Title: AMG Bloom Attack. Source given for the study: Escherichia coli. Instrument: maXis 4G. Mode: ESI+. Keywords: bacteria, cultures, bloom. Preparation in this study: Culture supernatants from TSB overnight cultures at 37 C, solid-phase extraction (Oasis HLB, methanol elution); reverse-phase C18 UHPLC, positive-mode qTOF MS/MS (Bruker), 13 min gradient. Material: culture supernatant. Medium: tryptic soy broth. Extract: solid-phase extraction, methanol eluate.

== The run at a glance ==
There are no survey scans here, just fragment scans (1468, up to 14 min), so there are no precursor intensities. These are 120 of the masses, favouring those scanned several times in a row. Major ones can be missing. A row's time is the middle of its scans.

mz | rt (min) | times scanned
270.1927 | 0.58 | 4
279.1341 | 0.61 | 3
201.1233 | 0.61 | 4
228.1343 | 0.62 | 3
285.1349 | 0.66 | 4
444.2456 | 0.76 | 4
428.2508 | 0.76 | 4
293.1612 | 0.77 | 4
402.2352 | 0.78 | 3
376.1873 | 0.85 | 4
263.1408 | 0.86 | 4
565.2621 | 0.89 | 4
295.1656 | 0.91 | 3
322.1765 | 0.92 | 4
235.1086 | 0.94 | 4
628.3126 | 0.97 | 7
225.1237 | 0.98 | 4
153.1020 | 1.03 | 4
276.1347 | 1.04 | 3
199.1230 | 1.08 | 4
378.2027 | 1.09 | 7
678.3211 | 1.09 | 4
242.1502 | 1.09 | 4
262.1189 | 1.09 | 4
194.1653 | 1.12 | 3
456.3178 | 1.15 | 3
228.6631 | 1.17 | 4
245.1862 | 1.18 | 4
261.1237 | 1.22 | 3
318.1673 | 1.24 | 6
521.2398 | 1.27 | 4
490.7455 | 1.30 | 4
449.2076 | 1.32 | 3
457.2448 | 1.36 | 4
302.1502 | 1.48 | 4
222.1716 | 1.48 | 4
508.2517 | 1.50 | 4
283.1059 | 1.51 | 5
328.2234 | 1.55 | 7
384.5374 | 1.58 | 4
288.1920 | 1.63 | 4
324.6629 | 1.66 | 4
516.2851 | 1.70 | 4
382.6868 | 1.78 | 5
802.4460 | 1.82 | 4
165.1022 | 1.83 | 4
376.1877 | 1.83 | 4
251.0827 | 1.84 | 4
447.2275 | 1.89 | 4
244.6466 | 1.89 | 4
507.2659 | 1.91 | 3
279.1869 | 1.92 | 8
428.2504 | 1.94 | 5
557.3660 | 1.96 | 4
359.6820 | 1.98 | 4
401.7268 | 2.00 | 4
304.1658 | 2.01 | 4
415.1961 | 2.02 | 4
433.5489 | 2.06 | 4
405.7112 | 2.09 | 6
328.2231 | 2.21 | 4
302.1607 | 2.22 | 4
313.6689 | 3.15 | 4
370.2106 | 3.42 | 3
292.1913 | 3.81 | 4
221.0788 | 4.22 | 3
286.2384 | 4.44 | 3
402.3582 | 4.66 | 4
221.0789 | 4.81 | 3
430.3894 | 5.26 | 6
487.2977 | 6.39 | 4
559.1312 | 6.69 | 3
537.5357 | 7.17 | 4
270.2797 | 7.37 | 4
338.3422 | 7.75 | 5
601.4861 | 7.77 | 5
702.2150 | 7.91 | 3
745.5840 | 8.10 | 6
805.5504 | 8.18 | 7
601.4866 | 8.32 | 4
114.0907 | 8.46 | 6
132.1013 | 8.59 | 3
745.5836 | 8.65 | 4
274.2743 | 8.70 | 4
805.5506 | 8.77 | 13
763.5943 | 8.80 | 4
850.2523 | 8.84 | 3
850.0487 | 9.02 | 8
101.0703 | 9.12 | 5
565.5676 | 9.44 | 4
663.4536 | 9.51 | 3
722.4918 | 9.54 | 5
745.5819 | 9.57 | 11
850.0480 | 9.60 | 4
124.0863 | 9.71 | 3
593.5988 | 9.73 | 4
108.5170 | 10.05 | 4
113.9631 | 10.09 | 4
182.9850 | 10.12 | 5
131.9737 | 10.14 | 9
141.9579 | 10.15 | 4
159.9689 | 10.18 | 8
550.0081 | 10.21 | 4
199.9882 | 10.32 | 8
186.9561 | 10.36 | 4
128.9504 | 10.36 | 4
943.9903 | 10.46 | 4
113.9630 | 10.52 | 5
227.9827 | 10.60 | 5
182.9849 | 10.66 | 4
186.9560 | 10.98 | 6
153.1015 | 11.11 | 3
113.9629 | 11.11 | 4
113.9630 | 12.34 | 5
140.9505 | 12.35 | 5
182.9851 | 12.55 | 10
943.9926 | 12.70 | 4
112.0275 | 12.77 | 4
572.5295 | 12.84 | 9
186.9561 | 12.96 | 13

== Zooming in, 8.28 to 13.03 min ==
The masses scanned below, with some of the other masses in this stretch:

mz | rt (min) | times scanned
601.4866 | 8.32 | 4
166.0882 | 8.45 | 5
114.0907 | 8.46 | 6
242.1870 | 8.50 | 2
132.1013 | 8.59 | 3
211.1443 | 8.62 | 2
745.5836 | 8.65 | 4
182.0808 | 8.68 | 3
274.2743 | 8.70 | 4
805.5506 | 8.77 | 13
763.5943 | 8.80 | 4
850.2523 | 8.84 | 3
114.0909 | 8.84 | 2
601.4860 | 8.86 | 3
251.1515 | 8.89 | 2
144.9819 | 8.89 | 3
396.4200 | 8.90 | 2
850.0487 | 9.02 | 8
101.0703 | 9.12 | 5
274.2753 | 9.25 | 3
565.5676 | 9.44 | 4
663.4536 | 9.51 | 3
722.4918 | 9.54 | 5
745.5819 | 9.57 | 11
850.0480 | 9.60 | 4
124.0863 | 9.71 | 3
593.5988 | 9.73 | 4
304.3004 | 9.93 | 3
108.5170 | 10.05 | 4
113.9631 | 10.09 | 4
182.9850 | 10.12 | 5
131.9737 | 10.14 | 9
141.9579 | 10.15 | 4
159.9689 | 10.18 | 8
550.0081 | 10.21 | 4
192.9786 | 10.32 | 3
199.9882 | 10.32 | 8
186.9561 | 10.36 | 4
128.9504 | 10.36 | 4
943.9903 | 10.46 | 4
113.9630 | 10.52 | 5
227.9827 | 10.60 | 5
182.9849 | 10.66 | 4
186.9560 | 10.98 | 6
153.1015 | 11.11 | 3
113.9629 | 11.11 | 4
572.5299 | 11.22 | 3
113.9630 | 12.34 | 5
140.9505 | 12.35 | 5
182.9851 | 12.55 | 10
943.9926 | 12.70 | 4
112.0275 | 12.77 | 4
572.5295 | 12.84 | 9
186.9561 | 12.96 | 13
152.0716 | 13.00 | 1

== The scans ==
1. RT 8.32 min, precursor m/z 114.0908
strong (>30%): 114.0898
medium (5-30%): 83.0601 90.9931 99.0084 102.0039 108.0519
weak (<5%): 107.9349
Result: Ion formula C6H12NO+; adduct and structure open. A better scan would help confirm this.

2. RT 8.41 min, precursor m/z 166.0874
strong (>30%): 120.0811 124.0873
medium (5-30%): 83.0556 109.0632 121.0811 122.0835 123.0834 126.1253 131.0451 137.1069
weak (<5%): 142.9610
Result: Losses from the precursor: CH2O2 to 120.0811. Fragments with one fitting formula: 120.0811 C8H10N+. Often a marker: 120.0811 (phenylalanine immonium); isomers are possible. Formula: undetermined. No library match.

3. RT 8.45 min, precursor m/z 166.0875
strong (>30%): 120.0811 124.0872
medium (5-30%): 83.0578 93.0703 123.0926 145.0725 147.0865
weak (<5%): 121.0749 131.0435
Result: Losses from the precursor: CH2O2 to 120.0811. Fragments with one fitting formula: 120.0811 C8H10N+, 93.0703 C7H9+. Often a marker: 120.0811 (phenylalanine immonium); isomers are possible. Formula: undetermined. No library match.

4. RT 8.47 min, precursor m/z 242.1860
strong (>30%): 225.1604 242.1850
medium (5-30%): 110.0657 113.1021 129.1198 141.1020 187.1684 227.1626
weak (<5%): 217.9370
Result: Tentative composition C12H24N3O2+. A better scan would help confirm this.

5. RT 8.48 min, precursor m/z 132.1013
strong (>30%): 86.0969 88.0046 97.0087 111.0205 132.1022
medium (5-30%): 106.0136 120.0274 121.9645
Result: Ion formula C6H14NO2+; adduct and structure open. Much of the strong signal is not assigned to this ion.

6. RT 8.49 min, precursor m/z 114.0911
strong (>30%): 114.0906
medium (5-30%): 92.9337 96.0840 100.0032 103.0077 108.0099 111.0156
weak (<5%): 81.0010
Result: Tentative composition C6H12NO+.

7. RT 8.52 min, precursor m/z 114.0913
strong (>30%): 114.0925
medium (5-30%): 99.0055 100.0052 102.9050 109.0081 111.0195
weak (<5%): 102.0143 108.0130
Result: Ion formula C6H12NO+; adduct and structure open. A better scan would help confirm this.

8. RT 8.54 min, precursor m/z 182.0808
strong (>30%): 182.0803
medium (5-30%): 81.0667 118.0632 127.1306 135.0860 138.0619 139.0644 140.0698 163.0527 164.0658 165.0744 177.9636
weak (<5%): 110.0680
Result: Losses from the precursor: C2H2O to 140.0698. Ion formula C9H12NO3+; adduct and structure open. A better scan would help confirm this.

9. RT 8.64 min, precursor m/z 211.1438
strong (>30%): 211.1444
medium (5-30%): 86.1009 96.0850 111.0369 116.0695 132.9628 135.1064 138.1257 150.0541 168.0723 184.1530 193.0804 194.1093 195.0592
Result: Ion formula C11H19N2O2+; adduct and structure open. A better scan would help confirm this.

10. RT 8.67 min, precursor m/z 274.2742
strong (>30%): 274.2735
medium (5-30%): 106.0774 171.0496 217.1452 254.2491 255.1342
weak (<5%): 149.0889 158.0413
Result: Tentative composition C16H36NO2+.

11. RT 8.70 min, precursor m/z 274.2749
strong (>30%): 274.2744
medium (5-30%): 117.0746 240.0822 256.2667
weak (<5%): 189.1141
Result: Ion formula C16H36NO2+; adduct and structure open. A better scan would help confirm this.

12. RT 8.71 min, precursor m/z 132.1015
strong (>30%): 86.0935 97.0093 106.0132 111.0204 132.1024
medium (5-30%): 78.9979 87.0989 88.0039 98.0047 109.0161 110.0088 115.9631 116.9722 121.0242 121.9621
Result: Ion formula C6H14NO2+; adduct and structure open. A better scan would help confirm this. Much of the strong signal is not assigned to this ion.

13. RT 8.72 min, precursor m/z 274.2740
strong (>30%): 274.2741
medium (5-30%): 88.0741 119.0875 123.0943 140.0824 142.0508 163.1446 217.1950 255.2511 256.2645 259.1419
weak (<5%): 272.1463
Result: Tentative composition C16H36NO2+.

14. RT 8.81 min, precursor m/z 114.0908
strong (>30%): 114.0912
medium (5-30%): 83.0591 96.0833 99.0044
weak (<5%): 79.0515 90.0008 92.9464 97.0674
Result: Ion formula C6H12NO+; adduct and structure open. A better scan would help confirm this.

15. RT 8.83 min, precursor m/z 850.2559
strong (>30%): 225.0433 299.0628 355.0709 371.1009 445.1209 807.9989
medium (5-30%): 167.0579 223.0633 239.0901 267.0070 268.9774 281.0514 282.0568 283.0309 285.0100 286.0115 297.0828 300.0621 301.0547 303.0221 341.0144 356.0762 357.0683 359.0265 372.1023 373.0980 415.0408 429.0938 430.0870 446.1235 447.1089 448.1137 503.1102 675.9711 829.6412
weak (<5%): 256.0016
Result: Likely siloxane background ion.

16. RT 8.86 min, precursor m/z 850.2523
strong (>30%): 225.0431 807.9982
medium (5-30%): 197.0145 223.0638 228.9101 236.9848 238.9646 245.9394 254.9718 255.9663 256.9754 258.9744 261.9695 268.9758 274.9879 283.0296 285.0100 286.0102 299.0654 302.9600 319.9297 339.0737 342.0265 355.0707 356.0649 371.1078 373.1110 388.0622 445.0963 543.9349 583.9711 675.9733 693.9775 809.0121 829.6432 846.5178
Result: Likely siloxane background ion. A better scan would help confirm this.

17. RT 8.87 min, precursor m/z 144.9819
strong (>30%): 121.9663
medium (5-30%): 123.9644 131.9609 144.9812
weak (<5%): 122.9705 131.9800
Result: Likely inorganic or metal-containing ion.

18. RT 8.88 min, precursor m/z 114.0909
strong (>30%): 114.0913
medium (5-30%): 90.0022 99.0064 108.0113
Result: Tentative composition C6H12NO+.

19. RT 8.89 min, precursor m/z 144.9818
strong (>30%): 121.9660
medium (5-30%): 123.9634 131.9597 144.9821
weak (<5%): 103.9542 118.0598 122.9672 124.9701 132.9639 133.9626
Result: Likely inorganic or metal-containing ion.

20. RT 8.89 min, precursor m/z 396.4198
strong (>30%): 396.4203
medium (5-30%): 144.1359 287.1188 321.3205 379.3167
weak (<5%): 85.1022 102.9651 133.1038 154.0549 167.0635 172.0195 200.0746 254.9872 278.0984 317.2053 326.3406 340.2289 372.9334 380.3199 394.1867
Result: Tentative composition C26H54NO+. A better scan would help confirm this.

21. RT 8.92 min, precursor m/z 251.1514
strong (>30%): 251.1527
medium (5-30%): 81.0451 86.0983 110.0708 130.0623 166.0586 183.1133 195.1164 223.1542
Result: Fragments with one fitting formula: 110.0708 C5H8N3+, 81.0451 C4H5N2+. Often a marker: 110.0708 (histidine immonium); isomers are possible. Formula: undetermined. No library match.

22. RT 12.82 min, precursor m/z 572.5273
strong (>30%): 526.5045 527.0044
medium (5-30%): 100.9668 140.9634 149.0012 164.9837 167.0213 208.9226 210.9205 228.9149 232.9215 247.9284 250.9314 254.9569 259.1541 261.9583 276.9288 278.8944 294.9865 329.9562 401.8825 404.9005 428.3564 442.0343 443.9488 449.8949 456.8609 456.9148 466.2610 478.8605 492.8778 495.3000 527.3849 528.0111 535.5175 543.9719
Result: Likely inorganic or metal-containing ion.

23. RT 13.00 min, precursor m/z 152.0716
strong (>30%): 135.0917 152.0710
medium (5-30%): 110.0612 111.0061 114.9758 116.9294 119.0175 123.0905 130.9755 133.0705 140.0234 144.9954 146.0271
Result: Losses from the precursor: C2H2O to 110.0612. Formula: undetermined. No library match.

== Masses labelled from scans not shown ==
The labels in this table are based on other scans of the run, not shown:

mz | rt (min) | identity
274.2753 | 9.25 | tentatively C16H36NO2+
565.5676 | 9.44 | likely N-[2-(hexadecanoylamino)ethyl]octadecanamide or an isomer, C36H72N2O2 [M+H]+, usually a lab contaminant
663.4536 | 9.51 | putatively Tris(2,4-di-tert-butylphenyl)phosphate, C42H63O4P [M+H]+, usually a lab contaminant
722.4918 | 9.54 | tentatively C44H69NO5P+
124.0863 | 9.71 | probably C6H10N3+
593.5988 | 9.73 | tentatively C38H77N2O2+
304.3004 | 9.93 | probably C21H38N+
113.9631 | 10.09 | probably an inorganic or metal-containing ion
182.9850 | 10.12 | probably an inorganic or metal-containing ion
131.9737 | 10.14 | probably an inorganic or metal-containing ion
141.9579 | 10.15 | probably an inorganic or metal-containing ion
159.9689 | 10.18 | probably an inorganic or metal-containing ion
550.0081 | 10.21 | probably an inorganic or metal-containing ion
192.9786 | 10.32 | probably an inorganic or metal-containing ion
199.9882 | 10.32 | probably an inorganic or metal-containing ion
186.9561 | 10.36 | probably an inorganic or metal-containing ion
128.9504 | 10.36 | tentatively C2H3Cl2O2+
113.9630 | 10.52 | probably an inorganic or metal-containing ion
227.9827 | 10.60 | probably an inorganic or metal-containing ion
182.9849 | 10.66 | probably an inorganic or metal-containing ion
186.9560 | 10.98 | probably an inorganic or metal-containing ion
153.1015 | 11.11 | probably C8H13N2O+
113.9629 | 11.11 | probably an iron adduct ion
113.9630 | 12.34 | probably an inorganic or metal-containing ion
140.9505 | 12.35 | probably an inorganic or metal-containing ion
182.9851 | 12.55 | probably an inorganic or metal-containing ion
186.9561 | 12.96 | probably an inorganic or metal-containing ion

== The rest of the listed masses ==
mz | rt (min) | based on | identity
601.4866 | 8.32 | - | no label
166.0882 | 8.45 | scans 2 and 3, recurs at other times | no label (perhaps background, or a peak's tail)
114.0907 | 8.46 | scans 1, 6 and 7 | probably C6H12NO+
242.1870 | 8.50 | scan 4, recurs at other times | tentatively C12H24N3O2+ (perhaps background, or a peak's tail)
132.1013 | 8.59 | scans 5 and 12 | probably C6H14NO2+ (the spectrum may be mixed)
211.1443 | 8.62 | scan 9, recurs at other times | probably C11H19N2O2+ (perhaps background, or a peak's tail)
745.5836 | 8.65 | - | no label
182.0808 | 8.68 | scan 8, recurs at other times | probably C9H12NO3+ (perhaps background, or a peak's tail)
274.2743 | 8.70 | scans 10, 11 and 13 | tentatively C16H36NO2+
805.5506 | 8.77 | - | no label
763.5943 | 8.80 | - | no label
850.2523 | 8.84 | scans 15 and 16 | probably a siloxane background ion
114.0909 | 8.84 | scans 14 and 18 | probably C6H12NO+
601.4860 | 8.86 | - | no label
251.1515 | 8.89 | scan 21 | no label
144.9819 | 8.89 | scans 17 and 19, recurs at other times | probably an inorganic or metal-containing ion (perhaps background, or a peak's tail)
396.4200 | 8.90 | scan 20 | tentatively C26H54NO+
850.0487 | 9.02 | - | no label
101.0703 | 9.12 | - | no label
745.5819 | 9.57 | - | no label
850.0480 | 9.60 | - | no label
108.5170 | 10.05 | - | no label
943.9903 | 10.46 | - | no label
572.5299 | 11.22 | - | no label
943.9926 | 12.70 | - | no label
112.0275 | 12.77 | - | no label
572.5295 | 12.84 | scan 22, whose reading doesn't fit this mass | no label
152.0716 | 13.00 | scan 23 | no label